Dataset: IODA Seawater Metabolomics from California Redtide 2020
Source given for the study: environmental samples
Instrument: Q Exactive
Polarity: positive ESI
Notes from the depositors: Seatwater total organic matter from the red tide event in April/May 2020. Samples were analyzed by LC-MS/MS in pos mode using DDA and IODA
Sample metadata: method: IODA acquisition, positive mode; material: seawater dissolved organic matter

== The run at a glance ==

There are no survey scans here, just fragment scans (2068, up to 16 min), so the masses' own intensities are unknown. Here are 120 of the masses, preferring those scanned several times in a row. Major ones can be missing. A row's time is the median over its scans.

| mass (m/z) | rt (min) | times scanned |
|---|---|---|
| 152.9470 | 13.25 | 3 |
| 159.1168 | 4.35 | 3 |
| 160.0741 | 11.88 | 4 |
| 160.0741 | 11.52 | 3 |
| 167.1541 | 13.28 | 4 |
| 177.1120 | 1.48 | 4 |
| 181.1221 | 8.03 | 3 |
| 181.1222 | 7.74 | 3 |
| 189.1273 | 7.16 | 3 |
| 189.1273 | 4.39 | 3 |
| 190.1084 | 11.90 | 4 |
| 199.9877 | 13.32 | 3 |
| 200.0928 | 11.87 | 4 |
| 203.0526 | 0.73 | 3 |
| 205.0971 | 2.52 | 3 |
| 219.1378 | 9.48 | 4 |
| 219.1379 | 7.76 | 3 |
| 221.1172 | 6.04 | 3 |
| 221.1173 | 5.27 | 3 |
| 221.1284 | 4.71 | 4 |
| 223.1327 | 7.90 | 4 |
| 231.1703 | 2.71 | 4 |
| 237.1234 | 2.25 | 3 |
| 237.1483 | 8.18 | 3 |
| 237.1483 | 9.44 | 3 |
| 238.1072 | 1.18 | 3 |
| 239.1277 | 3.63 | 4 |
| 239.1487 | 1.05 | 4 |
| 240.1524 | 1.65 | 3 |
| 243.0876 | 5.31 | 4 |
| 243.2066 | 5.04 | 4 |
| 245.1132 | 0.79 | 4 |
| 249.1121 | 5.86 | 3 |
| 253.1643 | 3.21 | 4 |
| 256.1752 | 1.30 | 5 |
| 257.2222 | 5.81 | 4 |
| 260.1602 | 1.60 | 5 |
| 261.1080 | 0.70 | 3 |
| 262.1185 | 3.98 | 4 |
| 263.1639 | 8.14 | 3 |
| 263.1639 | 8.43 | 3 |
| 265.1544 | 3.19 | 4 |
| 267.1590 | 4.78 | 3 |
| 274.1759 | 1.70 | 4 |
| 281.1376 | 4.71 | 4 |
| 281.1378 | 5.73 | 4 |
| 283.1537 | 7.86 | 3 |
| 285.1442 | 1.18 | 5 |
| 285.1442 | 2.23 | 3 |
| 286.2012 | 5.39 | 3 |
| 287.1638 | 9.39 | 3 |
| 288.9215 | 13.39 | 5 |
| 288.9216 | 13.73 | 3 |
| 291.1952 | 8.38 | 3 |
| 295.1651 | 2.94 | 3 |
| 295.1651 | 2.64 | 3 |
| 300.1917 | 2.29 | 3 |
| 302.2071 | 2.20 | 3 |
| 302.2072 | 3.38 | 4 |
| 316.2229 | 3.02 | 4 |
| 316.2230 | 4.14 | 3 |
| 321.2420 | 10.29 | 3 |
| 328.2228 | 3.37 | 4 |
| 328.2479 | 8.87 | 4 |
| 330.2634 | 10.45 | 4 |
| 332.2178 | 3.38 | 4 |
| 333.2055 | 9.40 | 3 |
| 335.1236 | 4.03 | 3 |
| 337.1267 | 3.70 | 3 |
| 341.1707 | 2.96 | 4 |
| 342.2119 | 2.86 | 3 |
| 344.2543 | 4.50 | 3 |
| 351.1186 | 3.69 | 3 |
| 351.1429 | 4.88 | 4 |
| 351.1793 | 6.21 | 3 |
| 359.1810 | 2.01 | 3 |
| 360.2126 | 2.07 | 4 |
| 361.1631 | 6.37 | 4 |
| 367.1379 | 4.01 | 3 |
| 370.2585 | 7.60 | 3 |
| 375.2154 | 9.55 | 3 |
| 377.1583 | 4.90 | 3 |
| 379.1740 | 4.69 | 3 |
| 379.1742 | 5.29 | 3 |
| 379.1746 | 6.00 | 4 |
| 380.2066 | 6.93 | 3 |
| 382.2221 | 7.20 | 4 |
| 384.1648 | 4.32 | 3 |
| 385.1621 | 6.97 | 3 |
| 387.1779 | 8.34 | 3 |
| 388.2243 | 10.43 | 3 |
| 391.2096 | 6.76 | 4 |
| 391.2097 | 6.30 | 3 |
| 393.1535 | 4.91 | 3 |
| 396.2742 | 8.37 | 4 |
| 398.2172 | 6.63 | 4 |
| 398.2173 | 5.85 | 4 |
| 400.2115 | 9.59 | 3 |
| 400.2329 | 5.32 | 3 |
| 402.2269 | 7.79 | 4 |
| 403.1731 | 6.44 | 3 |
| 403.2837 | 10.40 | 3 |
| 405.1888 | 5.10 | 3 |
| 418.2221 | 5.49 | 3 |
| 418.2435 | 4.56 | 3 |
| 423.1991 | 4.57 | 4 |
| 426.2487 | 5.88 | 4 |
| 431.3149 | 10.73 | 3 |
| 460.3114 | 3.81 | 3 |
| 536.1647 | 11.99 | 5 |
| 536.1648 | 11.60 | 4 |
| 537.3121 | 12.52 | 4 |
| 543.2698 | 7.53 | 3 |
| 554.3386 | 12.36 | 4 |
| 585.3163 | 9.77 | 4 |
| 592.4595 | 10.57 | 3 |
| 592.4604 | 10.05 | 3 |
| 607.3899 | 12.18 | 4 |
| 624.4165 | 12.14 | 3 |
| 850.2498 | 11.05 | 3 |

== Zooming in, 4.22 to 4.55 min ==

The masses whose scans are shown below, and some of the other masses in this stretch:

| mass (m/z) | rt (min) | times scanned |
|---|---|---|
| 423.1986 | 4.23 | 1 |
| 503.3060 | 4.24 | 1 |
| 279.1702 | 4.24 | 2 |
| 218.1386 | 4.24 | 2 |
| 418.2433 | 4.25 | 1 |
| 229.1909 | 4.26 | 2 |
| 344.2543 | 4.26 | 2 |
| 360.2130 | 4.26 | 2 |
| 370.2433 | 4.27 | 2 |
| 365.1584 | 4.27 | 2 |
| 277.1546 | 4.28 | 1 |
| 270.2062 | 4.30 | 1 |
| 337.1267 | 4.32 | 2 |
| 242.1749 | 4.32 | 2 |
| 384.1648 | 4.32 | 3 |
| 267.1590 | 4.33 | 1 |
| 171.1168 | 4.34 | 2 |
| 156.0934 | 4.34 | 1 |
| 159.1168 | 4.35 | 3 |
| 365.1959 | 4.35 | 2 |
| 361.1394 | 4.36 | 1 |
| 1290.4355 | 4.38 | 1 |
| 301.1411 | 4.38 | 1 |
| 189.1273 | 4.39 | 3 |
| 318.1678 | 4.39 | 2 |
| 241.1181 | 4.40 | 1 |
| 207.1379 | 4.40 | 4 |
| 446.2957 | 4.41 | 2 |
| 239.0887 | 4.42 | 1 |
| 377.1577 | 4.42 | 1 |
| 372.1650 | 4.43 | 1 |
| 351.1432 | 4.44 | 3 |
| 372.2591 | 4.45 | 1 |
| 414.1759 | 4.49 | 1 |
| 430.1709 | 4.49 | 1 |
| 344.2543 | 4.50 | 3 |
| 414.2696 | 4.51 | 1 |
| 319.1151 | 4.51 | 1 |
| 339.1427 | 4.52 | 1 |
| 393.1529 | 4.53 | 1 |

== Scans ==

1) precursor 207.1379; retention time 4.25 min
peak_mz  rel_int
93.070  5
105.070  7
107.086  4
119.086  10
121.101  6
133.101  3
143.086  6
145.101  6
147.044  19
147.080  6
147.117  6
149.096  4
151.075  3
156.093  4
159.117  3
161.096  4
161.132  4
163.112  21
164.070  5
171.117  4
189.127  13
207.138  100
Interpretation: Composition C13H19O2+; not identified further. Estimated probability 1.00.
Peaks:
- 93.070: C7H9+ loss of C6H10O2
- 105.070: C8H9+ loss of C5H10O2
- 107.086: C8H11+ loss of C5H8O2
- 119.086: C9H11+ loss of C4H8O2
- 143.086: C11H11+
- 147.080: C10H11O+ loss of C3H8O
- 147.117: C11H15+ loss of C2H4O2
- 149.096: C10H13O+ loss of C3H6O
- 151.075: C9H11O2+ loss of C4H8
- 156.093: C12H12+•
- 159.117: C12H15+ loss of CH4O2
- 161.096: C11H13O+ loss of C2H6O
- 161.132: C12H17+ loss of CH2O2
- 163.112: C11H15O+ loss of C2H4O
- 171.117: C13H15+ loss of 2 H2O
- 189.127: C13H17O+ loss of H2O
- 207.138: C13H19O2+ (precursor)

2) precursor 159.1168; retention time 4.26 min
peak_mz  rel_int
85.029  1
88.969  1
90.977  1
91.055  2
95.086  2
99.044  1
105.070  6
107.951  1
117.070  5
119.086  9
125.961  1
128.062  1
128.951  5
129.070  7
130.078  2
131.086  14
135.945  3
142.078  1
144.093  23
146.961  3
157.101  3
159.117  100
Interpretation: Composition C12H15+; not identified further. Estimated probability 0.92.
Peaks:
- 91.055: C7H7+ loss of C5H8
- 95.086: C7H11+ loss of C5H4
- 105.070: C8H9+ loss of C4H6
- 117.070: C9H9+ loss of C3H6
- 119.086: C9H11+ loss of C3H4
- 129.070: C10H9+ loss of C2H6
- 144.093: C11H12+•
- 159.117: C12H15+ (precursor)

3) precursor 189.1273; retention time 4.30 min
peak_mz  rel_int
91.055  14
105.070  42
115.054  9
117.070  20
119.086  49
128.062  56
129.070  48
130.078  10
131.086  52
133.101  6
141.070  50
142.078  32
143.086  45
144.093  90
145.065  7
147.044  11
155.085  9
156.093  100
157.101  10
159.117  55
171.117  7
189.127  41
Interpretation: Composition C13H17O+; not identified further. Estimated probability 1.00.
Peaks:
- 91.055: C7H7+ loss of C6H10O
- 105.070: C8H9+ loss of C5H8O
- 115.054: C9H7+ loss of C4H10O
- 117.070: C9H9+ loss of C4H8O
- 119.086: C9H11+ loss of C4H6O
- 128.062: C10H8+•
- 129.070: C10H9+ loss of C3H8O
- 141.070: C11H9+
- 142.078: C11H10+•
- 143.086: C11H11+ loss of C2H6O
- 144.093: C11H12+•
- 145.065: C10H9O+ loss of C3H8
- 155.085: C12H11+
- 156.093: C12H12+•
- 157.101: C12H13+ loss of CH4O
- 159.117: C12H15+ loss of CH2O
- 171.117: C13H15+ loss of H2O
- 189.127: C13H17O+ (precursor)

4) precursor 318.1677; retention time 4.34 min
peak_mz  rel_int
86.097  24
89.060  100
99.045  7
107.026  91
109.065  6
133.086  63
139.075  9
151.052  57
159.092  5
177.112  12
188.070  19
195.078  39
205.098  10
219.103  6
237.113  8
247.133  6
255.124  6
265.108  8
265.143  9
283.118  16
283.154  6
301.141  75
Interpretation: Composition C12H29ClNO6+; not identified further. Estimated probability 0.92.
Peaks:
- 89.060: C4H9O2+
- 99.045: C5H7O2+
- 107.026: C4H8ClO+
- 109.065: C7H9O+
- 139.075: C8H11O2+
- 151.052: C6H12ClO2+
- 301.141: C12H26ClO6+ loss of NH3

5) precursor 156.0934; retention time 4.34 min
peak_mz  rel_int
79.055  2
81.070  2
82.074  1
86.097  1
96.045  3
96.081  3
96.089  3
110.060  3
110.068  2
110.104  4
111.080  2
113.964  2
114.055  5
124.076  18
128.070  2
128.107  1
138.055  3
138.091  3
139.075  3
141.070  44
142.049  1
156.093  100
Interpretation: Fragments with one fitting formula: 141.070 C11H9+. Formula: undetermined. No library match.

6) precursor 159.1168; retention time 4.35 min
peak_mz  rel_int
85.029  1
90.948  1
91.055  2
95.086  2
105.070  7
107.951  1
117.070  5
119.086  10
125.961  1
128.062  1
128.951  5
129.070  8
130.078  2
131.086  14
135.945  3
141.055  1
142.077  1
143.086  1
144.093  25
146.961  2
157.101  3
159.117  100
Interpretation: Composition C12H15+; not identified further. Estimated probability 0.92.
Peaks:
- 91.055: C7H7+ loss of C5H8
- 95.086: C7H11+ loss of C5H4
- 105.070: C8H9+ loss of C4H6
- 117.070: C9H9+ loss of C3H6
- 119.086: C9H11+ loss of C3H4
- 129.070: C10H9+ loss of C2H6
- 144.093: C11H12+•
- 159.117: C12H15+ (precursor)

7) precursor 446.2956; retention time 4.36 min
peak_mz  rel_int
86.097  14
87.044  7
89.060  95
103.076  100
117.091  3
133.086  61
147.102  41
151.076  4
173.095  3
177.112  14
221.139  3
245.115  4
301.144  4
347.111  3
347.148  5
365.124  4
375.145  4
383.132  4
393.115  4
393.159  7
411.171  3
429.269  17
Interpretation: Likely formula C19H40O10 ([M+NH4]+, ion C19H44NO10+). Estimated probability 0.95.
Structure candidates for C19H40O10 [M+NH4]+, most likely first:
- nonaethylene glycol monomethyl ether, COCCOCCOCCOCCOCCOCCOCCOCCOCCO: 0.50
- none of these: 0.50
Peaks:
- 87.044: C4H7O2+
- 89.060: C4H9O2+
- 103.076: C5H11O2+
- 147.102: C7H15O3+
- 177.112: C8H17O4+
- 429.269: C19H41O10+ loss of NH3

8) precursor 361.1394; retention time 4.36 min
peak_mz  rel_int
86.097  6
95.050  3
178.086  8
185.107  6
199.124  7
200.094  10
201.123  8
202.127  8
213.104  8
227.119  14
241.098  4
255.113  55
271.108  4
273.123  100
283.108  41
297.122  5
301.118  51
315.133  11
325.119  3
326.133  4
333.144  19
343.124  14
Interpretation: Likely formula C18H20N2O6 ([M+H]+, ion C18H21N2O6+). Estimated probability 0.95.
Structure candidates for C18H20N2O6 [M+H]+, most likely first:
- CC1=C(CCC(=O)O)C(=Cc2[nH]c(C=O)c(C)c2CCC(=O)O)NC1=O (in silico): 0.09
- Cc1c(-c2[nH]c(C=O)c(CCC(=O)O)c2C)[nH]c(C=O)c1CCC(=O)O (in silico): 0.03
- Cc1c(C=O)[nH]c(-c2[nH]c(C=O)c(C)c2CCC(=O)O)c1CCC(=O)O (in silico): 0.03
- none of these: 0.85
Peaks:
- 86.097: C5H12N+
- 178.086: C10H12NO2+ loss of C8H9NO4
- 185.107: C12H13N2+ loss of C6H8O6
- 213.104: C13H13N2O+ loss of C5H8O5
- 227.119: C14H15N2O+ loss of C4H6O5
- 255.113: C15H15N2O2+ loss of C3H6O4
- 273.123: C15H17N2O3+ loss of C3H4O3
- 283.108: C16H15N2O3+ loss of C2H6O3
- 301.118: C16H17N2O4+ loss of C2H4O2
- 333.144: C17H21N2O5+ loss of CO

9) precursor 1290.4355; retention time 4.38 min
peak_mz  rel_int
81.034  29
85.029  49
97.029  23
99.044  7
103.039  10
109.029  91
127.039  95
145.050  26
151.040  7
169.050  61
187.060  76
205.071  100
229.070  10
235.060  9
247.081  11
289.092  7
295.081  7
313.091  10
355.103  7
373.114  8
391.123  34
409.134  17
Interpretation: Fragments with one fitting formula: 145.050 C6H9O4+, 127.039 C6H7O3+, 109.029 C6H5O2+, 103.039 C4H7O3+, 99.044 C5H7O2+, 97.029 C5H5O2+, 85.029 C4H5O2+, 81.034 C5H5O+. Formula: undetermined. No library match.

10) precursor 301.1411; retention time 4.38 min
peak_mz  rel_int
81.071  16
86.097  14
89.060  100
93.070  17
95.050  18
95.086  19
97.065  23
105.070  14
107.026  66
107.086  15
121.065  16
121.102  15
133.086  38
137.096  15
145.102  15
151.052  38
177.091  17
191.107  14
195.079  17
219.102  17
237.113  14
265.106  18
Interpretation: Fragments with one fitting formula: 137.096 C9H13O+, 121.065 C8H9O+, 107.086 C8H11+, 105.070 C8H9+, 97.065 C6H9O+, 95.086 C7H11+, 95.050 C6H7O+, 93.070 C7H9+, 89.060 C4H9O2+, 86.097 C5H12N+, 81.071 C6H9+. Often a marker: 89.060 (polyethylene glycol unit); isomers are possible. Formula: undetermined. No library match.

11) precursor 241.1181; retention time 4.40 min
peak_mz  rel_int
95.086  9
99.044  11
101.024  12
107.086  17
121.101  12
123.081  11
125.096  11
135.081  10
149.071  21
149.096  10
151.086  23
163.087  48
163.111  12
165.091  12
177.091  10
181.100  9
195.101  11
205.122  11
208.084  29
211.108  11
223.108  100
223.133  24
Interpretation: Likely formula C11H16N2O4 ([M+H]+, ion C11H17N2O4+). Estimated probability 0.97.
Peaks:
- 95.086: C7H11+ loss of C4H6N2O4
- 99.044: C5H7O2+ loss of C6H10N2O2
- 101.024: C4H5O3+ loss of C7H12N2O
- 107.086: C8H11+ loss of C3H6N2O4
- 123.081: C8H11O+ loss of C3H6N2O3
- 125.096: C8H13O+ loss of C3H4N2O3
- 149.071: C8H9N2O+ loss of C3H8O3
- 149.096: C10H13O+ loss of CH4N2O3
- 151.086: C8H11N2O+ loss of C3H6O3
- 163.087: C9H11N2O+ loss of C2H6O3
- 208.084: C10H12N2O3+•
- 211.108: C10H15N2O3+ loss of CH2O
- 223.108: C11H15N2O3+ loss of H2O

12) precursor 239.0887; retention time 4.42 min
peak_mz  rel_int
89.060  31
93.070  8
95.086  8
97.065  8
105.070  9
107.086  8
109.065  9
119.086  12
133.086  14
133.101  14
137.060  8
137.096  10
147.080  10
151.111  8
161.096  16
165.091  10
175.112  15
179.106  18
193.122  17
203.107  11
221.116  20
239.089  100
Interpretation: Composition C10H16NaO5+; not identified further. Another ion of the same compound would help confirm this. Estimated probability 0.94.
Peaks:
- 89.060: C4H9O2+ loss of C6H7NaO3
- 93.070: C7H9+ loss of C3H7NaO5
- 95.086: C7H11+ loss of C3H5NaO5
- 97.065: C6H9O+ loss of C4H7NaO4
- 105.070: C8H9+
- 107.086: C8H11+ loss of C2H5NaO5
- 109.065: C7H9O+ loss of C3H7NaO4
- 119.086: C9H11+
- 137.060: C8H9O2+
- 137.096: C9H13O+ loss of CH3NaO4
- 147.080: C10H11O+
- 165.091: C10H13O2+
- 239.089: C10H16NaO5+ (precursor)

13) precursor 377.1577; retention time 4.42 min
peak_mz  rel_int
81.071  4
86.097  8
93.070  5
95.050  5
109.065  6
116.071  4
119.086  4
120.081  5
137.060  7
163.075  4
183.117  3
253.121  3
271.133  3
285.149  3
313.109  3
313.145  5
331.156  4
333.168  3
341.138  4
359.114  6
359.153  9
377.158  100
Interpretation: Mass differences fit 2 H2O to 341.138, CO2 to 333.168. Fragments with one fitting formula: 120.081 C8H10N+, 119.086 C9H11+, 116.071 C5H10NO2+, 109.065 C7H9O+, 95.050 C6H7O+, 93.070 C7H9+, 86.097 C5H12N+, 81.071 C6H9+. Often a marker: 120.081 (phenylalanine immonium), 86.097 (leucine or isoleucine immonium); isomers are possible. Formula: undetermined. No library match.

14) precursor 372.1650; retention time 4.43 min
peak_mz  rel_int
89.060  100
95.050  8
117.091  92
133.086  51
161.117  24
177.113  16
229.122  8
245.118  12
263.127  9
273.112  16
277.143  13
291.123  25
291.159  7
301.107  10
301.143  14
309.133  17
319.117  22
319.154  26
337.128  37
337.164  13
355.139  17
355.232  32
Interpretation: Composition C17H26NO8+; not identified further. Estimated probability 1.00.
Peaks:
- 89.060: C4H9O2+
- 95.050: C6H7O+
- 117.091: C6H13O2+
- 161.117: C8H17O3+
- 177.113: C8H17O4+ loss of C9H9NO4
- 229.122: C15H17O2+
- 245.118: C15H17O3+
- 263.127: C15H19O4+ loss of C2H7NO4
- 273.112: C16H17O4+
- 277.143: C16H21O4+ loss of CH5NO4
- 291.123: C16H19O5+
- 301.107: C17H17O5+
- 309.133: C16H21O6+ loss of CH5NO2
- 319.117: C17H19O6+ loss of 2 H2O + NH3
- 337.128: C17H21O7+ loss of H2O + NH3
- 355.139: C17H23O8+ loss of NH3

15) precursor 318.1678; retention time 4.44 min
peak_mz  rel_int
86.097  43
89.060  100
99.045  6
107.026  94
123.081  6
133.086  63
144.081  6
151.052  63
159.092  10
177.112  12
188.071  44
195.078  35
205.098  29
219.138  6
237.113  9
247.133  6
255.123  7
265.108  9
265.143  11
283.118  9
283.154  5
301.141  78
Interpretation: Composition C12H29ClNO6+; not identified further. Estimated probability 0.92.
Peaks:
- 89.060: C4H9O2+
- 99.045: C5H7O2+
- 107.026: C4H8ClO+
- 123.081: C8H11O+
- 151.052: C6H12ClO2+
- 301.141: C12H26ClO6+ loss of NH3

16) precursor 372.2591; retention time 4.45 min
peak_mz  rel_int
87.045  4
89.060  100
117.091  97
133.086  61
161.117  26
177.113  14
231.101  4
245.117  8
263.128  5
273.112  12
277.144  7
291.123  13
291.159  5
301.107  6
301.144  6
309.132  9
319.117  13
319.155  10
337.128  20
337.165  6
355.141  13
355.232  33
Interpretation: Likely formula C16H34O8 ([M+NH4]+, ion C16H38NO8+). Estimated probability 0.99.
Structure candidates for C16H34O8 [M+NH4]+, most likely first:
- CCOCCOCCOCCOCCOCCOCCOCCO: 0.44
- none of these: 0.56
Peaks:
- 87.045: C4H7O2+
- 89.060: C4H9O2+
- 117.091: C6H13O2+
- 161.117: C8H17O3+
- 177.113: C8H17O4+
- 355.232: C16H35O8+ loss of NH3

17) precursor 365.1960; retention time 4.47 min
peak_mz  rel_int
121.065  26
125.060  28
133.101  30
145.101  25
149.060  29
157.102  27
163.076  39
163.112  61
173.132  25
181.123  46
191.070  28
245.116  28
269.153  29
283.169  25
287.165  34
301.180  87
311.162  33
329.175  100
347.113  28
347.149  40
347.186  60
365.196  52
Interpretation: Likely formula C20H28O6 ([M+H]+, ion C20H29O6+). Estimated probability 0.82.
Peaks:
- 121.065: C8H9O+
- 125.060: C7H9O2+
- 149.060: C9H9O2+
- 157.102: C12H13+
- 163.076: C10H11O2+
- 163.112: C11H15O+
- 173.132: C13H17+ loss of C7H12O6
- 181.123: C11H17O2+ loss of C9H12O4
- 191.070: C11H11O3+ loss of C9H18O3
- 283.169: C19H23O2+
- 287.165: C18H23O3+ loss of C2H6O3
- 301.180: C19H25O3+ loss of CH2O2 + H2O
- 329.175: C20H25O4+ loss of 2 H2O
- 347.186: C20H27O5+ loss of H2O
- 365.196: C20H29O6+ (precursor)

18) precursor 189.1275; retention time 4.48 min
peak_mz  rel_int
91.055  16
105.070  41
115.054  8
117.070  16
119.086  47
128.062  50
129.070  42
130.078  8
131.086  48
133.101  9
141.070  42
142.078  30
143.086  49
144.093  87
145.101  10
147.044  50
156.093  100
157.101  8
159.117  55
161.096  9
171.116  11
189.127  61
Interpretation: Composition C13H17O+; not identified further. Estimated probability 1.00.
Peaks:
- 91.055: C7H7+ loss of C6H10O
- 105.070: C8H9+ loss of C5H8O
- 115.054: C9H7+ loss of C4H10O
- 117.070: C9H9+ loss of C4H8O
- 119.086: C9H11+ loss of C4H6O
- 128.062: C10H8+•
- 129.070: C10H9+ loss of C3H8O
- 141.070: C11H9+
- 142.078: C11H10+•
- 143.086: C11H11+ loss of C2H6O
- 144.093: C11H12+•
- 156.093: C12H12+•
- 157.101: C12H13+ loss of CH4O
- 159.117: C12H15+ loss of CH2O
- 161.096: C11H13O+ loss of C2H4
- 171.116: C13H15+ loss of H2O
- 189.127: C13H17O+ (precursor)

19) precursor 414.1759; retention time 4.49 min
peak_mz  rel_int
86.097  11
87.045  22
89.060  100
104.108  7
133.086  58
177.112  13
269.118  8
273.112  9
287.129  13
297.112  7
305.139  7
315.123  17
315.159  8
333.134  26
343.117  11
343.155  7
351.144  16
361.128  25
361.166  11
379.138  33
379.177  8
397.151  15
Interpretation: Composition C19H28NO9+; not identified further. Estimated probability 1.00.
Peaks:
- 87.045: C4H7O2+
- 89.060: C4H9O2+
- 177.112: C8H17O4+
- 269.118: C17H17O3+
- 273.112: C16H17O4+
- 287.129: C17H19O4+
- 297.112: C18H17O4+
- 305.139: C17H21O5+ loss of C2H7NO4
- 315.123: C18H19O5+
- 333.134: C18H21O6+
- 343.117: C19H19O6+
- 351.144: C18H23O7+ loss of CH5NO2
- 361.128: C19H21O7+ loss of 2 H2O + NH3
- 379.138: C19H23O8+ loss of H2O + NH3
- 397.151: C19H25O9+ loss of NH3

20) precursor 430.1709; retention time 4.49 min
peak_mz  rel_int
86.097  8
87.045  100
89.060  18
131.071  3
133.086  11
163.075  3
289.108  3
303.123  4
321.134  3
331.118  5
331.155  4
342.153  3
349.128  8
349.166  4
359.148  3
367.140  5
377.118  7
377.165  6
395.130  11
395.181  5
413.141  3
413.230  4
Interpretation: Likely formula C19H24O10 ([M+NH4]+, ion C19H28NO10+). Estimated probability 0.93.
Peaks:
- 87.045: C4H7O2+
- 89.060: C4H9O2+
- 303.123: C17H19O5+
- 331.118: C18H19O6+
- 349.128: C18H21O7+
- 367.140: C18H23O8+ loss of CH5NO2

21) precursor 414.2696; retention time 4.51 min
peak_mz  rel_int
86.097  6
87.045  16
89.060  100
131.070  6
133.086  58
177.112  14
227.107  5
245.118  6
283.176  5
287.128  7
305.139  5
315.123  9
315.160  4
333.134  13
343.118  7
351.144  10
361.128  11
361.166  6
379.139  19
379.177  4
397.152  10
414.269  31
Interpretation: Likely formula C18H36O9 ([M+NH4]+, ion C18H40NO9+). Estimated probability 0.90.
Structure candidates, most likely first:
- C=COCCOCCOCCOCCOCCOCCOCCOCCO as [M+NH4]+: 0.13
- NCCOCCOCCOCCOCCOCCOCCOCCOCCO as [M+H]+: 0.08
- none of these: 0.79
Peaks:
- 87.045: C4H7O2+
- 89.060: C4H9O2+
- 131.070: C6H11O3+
- 177.112: C8H17O4+
- 227.107: C15H15O2+
- 283.176: C12H27O7+ loss of C6H13NO2
- 414.269: C18H40NO9+ (precursor)

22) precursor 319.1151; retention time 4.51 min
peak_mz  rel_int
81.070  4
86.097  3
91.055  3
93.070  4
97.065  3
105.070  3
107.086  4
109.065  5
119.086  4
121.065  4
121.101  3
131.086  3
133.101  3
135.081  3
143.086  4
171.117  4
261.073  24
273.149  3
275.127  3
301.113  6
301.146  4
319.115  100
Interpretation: Mass differences fit CO2 to 275.127. Fragments with one fitting formula: 143.086 C11H11+, 121.065 C8H9O+, 119.086 C9H11+, 109.065 C7H9O+, 107.086 C8H11+, 105.070 C8H9+, 97.065 C6H9O+, 93.070 C7H9+, 91.055 C7H7+, 86.097 C5H12N+, 81.070 C6H9+. Formula: undetermined. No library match.

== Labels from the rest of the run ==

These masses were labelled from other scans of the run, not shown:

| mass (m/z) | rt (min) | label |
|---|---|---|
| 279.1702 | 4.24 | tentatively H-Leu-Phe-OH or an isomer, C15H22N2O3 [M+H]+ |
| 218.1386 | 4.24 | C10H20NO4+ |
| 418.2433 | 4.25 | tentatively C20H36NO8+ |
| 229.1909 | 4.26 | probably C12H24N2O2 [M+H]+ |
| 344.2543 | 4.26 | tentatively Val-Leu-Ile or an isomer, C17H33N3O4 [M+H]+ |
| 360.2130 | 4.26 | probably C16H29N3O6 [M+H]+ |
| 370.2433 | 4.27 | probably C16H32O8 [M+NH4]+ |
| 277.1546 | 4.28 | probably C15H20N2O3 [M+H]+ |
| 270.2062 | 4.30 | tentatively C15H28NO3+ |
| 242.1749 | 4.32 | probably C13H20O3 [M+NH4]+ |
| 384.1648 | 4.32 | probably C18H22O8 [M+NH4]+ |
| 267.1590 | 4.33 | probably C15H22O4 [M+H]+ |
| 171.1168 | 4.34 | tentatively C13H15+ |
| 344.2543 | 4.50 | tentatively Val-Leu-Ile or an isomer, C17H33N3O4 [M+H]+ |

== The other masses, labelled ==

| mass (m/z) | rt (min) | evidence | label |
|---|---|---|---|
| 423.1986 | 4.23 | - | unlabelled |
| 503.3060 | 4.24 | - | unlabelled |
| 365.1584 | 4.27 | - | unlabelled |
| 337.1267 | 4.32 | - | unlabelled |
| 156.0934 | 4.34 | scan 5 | unlabelled |
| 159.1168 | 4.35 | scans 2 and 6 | C12H15+ |
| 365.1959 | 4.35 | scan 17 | probably C20H28O6 [M+H]+ |
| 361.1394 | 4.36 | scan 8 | probably C18H20N2O6 [M+H]+ |
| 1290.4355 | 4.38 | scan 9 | unlabelled |
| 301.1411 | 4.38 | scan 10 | unlabelled |
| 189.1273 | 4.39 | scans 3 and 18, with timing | probably [M+H-2H2O]+ of the molecule that gives 242.1749 (C13H20O3) |
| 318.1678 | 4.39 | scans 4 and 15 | C12H29ClNO6+, in a PEG-type series, so probably a contaminant |
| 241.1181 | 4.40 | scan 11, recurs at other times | probably C11H16N2O4 [M+H]+ (perhaps background, or a peak's tail) |
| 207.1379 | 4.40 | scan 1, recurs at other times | C13H19O2+ (perhaps background, or a peak's tail) |
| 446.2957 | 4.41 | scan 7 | probably C19H40O10 [M+NH4]+ |
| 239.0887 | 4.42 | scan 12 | probably C10H16NaO5+ |
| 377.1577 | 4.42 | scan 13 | unlabelled |
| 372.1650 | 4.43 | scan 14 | C17H26NO8+ |
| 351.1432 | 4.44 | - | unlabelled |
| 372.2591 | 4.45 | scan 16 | probably C16H34O8 [M+NH4]+ |
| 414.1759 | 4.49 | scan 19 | C19H28NO9+ |
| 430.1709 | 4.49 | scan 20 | probably C19H24O10 [M+NH4]+ |
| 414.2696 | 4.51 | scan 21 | probably C18H36O9 [M+NH4]+ |
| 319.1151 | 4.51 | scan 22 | unlabelled |
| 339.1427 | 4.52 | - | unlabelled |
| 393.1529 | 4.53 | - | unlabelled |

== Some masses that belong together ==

- At 4.32 min, 2 masses probably come from one molecule, C13H20O3: 242.1749 [M+NH4]+ and 189.1273 [M+H-2H2O]+.